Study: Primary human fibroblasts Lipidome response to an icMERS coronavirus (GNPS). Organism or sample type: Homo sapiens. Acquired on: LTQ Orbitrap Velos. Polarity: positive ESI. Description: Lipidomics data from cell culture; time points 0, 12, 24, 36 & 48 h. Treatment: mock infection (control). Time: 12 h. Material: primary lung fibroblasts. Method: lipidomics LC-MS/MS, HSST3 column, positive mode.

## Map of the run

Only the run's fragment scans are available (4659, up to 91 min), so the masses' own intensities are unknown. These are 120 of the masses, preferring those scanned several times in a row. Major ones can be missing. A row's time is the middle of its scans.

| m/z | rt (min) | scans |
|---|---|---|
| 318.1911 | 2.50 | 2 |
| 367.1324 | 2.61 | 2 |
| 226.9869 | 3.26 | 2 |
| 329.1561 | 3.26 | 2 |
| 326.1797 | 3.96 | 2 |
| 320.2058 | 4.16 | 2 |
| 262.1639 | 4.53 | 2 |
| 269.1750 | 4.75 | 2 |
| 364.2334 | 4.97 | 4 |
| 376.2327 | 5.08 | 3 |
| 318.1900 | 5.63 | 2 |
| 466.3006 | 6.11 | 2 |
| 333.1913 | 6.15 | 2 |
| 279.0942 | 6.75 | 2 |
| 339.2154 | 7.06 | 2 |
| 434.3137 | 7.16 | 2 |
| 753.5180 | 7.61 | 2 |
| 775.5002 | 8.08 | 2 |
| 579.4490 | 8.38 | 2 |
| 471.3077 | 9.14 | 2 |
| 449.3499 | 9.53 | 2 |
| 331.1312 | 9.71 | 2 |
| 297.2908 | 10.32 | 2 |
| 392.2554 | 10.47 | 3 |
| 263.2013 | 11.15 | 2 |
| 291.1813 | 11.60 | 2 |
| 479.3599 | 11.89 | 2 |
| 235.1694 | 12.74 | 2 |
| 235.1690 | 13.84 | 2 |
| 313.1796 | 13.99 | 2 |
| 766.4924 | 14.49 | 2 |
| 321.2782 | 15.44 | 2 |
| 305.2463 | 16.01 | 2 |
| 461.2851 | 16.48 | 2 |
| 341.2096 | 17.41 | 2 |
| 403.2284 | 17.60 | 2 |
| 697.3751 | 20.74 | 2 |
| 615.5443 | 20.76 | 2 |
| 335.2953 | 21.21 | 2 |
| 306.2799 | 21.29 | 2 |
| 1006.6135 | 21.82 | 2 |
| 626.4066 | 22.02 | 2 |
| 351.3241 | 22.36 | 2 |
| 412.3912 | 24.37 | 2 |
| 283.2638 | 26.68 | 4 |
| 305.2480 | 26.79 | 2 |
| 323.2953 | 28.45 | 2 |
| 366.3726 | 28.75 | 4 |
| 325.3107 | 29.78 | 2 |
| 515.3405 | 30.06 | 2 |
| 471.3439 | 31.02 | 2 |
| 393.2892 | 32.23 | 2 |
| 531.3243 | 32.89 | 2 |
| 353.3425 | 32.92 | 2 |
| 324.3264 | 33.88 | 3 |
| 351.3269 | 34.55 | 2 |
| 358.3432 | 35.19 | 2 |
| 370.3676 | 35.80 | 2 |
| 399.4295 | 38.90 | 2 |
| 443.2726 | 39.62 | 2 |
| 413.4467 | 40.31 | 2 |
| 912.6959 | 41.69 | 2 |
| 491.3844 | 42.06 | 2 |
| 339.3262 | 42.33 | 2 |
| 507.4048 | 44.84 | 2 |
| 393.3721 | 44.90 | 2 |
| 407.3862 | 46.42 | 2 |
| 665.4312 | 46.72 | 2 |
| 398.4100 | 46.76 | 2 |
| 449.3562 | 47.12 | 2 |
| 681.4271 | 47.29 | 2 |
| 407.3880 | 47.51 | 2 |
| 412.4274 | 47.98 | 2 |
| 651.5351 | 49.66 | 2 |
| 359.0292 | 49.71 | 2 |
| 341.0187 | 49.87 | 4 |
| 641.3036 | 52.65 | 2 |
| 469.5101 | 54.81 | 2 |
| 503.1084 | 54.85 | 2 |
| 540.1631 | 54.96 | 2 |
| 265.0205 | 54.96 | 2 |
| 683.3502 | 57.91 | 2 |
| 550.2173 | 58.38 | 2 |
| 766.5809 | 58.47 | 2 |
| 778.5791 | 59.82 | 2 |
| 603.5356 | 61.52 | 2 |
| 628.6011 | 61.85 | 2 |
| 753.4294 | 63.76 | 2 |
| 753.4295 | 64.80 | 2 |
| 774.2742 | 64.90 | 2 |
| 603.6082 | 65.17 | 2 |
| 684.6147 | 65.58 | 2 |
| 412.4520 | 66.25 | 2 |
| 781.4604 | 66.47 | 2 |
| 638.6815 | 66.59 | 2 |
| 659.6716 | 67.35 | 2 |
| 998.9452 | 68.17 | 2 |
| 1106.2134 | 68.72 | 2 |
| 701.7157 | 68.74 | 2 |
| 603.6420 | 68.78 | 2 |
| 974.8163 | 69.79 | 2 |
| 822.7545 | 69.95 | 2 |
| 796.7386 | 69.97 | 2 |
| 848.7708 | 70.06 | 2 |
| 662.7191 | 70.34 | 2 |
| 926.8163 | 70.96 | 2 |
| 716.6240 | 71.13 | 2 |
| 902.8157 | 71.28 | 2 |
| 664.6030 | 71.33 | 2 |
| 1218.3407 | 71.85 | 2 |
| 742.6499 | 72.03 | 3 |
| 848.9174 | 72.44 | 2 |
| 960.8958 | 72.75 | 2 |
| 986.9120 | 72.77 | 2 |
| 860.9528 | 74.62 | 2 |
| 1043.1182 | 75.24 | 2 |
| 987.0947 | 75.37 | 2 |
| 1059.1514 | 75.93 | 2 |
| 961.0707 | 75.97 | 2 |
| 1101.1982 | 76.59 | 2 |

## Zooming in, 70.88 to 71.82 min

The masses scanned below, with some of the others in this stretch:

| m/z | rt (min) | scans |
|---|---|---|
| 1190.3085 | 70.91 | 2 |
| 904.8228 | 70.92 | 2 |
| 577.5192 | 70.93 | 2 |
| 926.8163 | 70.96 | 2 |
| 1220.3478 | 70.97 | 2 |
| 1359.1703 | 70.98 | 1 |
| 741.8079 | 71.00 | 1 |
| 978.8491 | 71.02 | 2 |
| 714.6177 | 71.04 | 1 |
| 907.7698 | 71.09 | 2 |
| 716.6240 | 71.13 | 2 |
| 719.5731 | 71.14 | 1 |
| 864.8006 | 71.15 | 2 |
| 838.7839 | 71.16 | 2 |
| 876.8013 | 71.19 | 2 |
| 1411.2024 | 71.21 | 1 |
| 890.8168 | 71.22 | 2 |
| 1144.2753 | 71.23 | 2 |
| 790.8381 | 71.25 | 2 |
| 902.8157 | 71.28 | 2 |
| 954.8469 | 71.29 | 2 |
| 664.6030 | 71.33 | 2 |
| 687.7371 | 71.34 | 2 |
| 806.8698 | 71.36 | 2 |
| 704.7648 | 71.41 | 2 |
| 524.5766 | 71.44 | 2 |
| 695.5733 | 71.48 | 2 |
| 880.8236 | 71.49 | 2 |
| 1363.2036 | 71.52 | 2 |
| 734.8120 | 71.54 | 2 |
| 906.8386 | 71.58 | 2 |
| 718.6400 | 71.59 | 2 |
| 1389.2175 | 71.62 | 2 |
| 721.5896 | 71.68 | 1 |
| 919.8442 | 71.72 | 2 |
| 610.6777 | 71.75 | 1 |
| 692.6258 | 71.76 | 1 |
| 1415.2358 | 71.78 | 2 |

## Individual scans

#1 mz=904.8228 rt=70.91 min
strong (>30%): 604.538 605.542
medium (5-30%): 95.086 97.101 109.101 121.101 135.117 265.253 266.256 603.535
Ion formula probably C57H108NO6+. The selected precursor is its M+2 isotope peak.

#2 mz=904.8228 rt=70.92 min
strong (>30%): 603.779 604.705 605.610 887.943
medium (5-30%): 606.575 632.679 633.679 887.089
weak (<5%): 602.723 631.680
Ion formula probably C57H108NO6+. The selected precursor is its M+2 isotope peak.

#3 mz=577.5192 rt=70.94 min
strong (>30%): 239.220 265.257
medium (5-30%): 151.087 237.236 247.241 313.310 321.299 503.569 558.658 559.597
Ion formula probably C37H69O4+.

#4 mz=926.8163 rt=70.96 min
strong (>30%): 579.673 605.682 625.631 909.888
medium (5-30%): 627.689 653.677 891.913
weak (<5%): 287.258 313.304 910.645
Ion formula probably C59H108NO6+.

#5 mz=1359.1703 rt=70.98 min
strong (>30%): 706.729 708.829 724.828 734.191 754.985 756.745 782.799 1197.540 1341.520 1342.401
Ion formula probably C94H152NO4+. This ion alone may not settle the call.

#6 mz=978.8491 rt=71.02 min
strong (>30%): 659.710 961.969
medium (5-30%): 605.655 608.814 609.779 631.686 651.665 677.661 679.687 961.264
Ion formula probably C63H112NO6+.

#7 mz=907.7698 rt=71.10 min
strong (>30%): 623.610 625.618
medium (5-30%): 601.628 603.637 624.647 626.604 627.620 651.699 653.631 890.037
Ion C57H104NaO6+, likely [M+Na]+ of C57H104O6; structure open. Likely class: Glycerolipids. This scan alone may not settle the call.
Annotated peaks:
- 651.699: C44H91O2+
- 626.604: C43H78O2+•
- 625.618: C40H81O4+

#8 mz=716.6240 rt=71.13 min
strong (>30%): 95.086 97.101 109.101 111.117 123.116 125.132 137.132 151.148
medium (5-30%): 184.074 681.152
Candidate ion formulas, none certain: C45H82NO5+ 0.10. Low-mass fragments fit 151.148 C11H19+, 125.132 C9H17+, 123.116 C9H15+, 111.117 C8H15+, 109.101 C8H13+, 97.101 C7H13+, 95.086 C7H11+.

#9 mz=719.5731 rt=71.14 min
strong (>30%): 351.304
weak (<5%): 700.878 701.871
Candidate ion formulas, none certain: C51H75O2+ 0.10.

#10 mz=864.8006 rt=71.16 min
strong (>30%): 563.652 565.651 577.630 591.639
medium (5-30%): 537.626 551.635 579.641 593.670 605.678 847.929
Ion formula probably C54H106NO6+. This scan alone may not settle the call.

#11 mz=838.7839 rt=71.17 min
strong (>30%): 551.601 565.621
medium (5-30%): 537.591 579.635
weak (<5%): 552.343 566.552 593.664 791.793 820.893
The ion is C52H104NO6+. This scan alone may not settle the call.

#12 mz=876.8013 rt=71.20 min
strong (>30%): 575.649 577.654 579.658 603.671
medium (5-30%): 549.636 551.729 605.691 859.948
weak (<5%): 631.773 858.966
The ion is C55H106NO6+. Likely class: Glycerolipids. This scan alone may not settle the call.
Annotated peaks:
- 575.649: C41H83+
- 549.636: C39H81+

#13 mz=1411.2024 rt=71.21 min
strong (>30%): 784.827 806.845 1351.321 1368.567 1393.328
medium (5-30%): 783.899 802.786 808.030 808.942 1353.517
Ion formula probably C98H156NO4+. This ion alone may not settle the call. Some main peaks are unassigned, so the spectrum may be mixed.

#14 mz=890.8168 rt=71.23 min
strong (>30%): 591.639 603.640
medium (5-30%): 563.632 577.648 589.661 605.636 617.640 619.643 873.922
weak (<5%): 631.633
Ion formula probably C56H108NO6+. This scan alone may not settle the call.

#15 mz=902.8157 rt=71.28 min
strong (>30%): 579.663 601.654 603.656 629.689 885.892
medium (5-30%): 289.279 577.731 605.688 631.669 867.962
Ion formula probably C57H108NO6+.

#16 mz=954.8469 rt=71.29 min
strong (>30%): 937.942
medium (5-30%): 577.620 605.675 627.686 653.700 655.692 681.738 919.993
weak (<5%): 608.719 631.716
Ion formula probably C61H112NO6+. Some main peaks are unassigned, so the spectrum may be mixed.

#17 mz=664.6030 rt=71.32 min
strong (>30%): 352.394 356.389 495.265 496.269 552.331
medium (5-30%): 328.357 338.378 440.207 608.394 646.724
Ion formula probably C45H78NO2+. This scan alone may not settle the call.

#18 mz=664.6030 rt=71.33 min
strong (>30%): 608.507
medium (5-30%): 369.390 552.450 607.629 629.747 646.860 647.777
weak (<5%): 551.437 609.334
Ion formula probably C45H78NO2+. This scan alone may not settle the call. Some main peaks are unassigned, so the spectrum may be mixed.

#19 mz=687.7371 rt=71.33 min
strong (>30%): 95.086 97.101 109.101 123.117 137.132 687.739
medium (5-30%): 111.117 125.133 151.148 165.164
Candidate ion formulas, none certain: C48H95O+ 0.53. The first would be C48H94O as [M+H]+. Assuming C48H95O+: assigned product ions: 165.164 C12H21+, 151.148 C11H19+, 137.132 C10H17+, 125.133 C9H17+, 123.117 C9H15+, 111.117 C8H15+, 109.101 C8H13+, 97.101 C7H13+, 95.086 C7H11+.

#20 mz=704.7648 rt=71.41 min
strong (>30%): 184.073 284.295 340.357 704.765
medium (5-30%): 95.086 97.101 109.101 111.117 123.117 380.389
Low-mass fragments fit 123.117 C9H15+, 111.117 C8H15+, 109.101 C8H13+, 97.101 C7H13+, 95.086 C7H11+.

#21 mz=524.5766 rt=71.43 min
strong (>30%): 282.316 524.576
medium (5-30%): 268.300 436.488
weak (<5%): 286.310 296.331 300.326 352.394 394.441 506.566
Ion C35H74NO+, likely [M]+ of C35H74NO; structure open. Likely class: Organonitrogen compounds.
Annotated peaks:
- 524.576: precursor
- 436.488: C30H62N+ loss of C5H12O
- 300.326: C19H42NO+
- 296.331: C20H42N+
- 282.316: C19H40N+
- 268.300: C18H38N+

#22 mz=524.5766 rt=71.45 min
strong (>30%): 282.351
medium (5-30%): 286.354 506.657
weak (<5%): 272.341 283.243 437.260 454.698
Ion formula probably C35H74NO+.

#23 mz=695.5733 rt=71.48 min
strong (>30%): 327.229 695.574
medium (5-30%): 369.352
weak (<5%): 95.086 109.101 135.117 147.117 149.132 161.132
Probably CE 20:4, C47H76O2, as [M+Na]+.
Annotated peaks:
- 695.574: precursor
- 327.229: C20H32NaO2+

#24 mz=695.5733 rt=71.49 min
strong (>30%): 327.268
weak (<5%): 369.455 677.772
Probably CE 20:4, C47H76O2, as [M+Na]+. This scan alone may not settle the call.

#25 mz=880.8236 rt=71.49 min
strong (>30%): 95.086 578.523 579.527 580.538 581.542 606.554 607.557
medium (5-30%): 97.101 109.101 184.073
Low-mass fragments fit 109.101 C8H13+, 97.101 C7H13+, 95.086 C7H11+.

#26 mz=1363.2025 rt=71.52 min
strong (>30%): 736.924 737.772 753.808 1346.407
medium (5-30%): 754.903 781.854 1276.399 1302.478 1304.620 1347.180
The ion is C94H156NO4+. This ion alone may not settle the call. Some main peaks are unassigned, so the spectrum may be mixed.

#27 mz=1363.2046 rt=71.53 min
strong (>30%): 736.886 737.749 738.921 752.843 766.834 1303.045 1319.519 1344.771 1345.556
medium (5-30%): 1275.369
Ion formula probably C94H156NO4+. This ion alone may not settle the call. Some main peaks are unassigned, so the spectrum may be mixed.

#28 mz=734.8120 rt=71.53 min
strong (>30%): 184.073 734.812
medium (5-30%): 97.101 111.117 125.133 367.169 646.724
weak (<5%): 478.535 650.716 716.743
Low-mass fragments fit 125.133 C9H17+, 111.117 C8H15+, 97.101 C7H13+.

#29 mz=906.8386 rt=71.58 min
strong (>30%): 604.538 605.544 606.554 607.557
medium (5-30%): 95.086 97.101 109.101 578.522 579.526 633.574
Low-mass fragments fit 109.101 C8H13+, 97.101 C7H13+, 95.086 C7H11+.

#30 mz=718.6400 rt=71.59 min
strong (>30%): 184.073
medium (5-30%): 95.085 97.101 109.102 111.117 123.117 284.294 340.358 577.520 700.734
Low-mass fragments fit 123.117 C9H15+, 111.117 C8H15+, 109.102 C8H13+, 97.101 C7H13+, 95.085 C7H11+.

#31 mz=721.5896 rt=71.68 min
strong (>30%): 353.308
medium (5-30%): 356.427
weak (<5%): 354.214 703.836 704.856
Ion formula probably C49H78NaO2+. This scan alone may not settle the call. Some main peaks are unassigned, so the spectrum may be mixed.

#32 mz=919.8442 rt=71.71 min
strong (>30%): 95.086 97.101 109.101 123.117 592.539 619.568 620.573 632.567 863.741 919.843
Low-mass fragments fit 123.117 C9H15+, 109.101 C8H13+, 97.101 C7H13+, 95.086 C7H11+.

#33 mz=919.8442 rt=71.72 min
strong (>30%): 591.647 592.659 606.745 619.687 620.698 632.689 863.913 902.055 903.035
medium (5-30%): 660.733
Ion formula probably C57H111N2O6+. This ion alone may not settle the call.

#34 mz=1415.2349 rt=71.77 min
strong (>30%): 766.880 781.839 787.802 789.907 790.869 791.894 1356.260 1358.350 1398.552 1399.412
Ion formula probably C98H160NO4+. This ion alone may not settle the call. Some main peaks are unassigned, so the spectrum may be mixed.

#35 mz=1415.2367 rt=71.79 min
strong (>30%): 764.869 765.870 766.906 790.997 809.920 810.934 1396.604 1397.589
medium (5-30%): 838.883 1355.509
Ion formula probably C98H160NO4+. This ion alone may not settle the call. Some main peaks are unassigned, so the spectrum may be mixed.

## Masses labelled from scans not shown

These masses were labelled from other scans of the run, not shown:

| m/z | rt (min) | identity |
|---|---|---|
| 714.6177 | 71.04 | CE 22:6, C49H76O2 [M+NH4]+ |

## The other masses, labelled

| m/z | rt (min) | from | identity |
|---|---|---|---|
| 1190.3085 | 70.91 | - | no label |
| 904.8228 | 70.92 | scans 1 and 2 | perhaps an isotope peak of C57H108NO6+ |
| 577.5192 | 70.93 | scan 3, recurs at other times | tentatively C37H69O4+ (perhaps background, or a peak's tail) |
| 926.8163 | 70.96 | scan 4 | tentatively C59H108NO6+ |
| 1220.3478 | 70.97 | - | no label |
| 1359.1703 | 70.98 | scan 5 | tentatively C94H152NO4+ |
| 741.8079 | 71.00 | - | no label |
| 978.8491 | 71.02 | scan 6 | tentatively C63H112NO6+ |
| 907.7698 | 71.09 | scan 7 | probably C57H104O6 [M+Na]+ |
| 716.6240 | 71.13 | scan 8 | no label |
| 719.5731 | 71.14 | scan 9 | no label |
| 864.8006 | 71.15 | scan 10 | tentatively C54H106NO6+ |
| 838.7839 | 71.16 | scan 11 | probably C52H104NO6+ |
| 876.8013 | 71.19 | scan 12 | probably C55H106NO6+ |
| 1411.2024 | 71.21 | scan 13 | tentatively C98H156NO4+ (the spectrum may be mixed) |
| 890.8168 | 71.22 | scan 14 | tentatively C56H108NO6+ |
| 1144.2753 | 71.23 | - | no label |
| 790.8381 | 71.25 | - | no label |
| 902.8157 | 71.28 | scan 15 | tentatively C57H108NO6+ |
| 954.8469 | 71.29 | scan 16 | tentatively C61H112NO6+ (the spectrum may be mixed) |
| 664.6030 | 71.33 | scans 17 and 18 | tentatively C45H78NO2+ |
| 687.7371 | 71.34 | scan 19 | no label |
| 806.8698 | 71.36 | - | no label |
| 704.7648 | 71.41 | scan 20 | no label |
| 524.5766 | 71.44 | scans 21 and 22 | probably C35H74NO [M]+ |
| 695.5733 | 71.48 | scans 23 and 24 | likely CE 20:4, C47H76O2 [M+Na]+ |
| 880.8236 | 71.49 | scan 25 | no label |
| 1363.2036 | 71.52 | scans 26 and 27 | probably C94H156NO4+ (the spectrum may be mixed) |
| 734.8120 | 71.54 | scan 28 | no label |
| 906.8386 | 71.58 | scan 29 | no label |
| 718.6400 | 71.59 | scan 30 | no label |
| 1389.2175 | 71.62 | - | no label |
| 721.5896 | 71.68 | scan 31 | tentatively C49H78NaO2+ (the spectrum may be mixed) |
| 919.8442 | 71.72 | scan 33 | tentatively C57H111N2O6+ |
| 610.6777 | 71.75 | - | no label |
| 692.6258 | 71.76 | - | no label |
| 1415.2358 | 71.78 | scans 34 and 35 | tentatively C98H160NO4+ (the spectrum may be mixed) |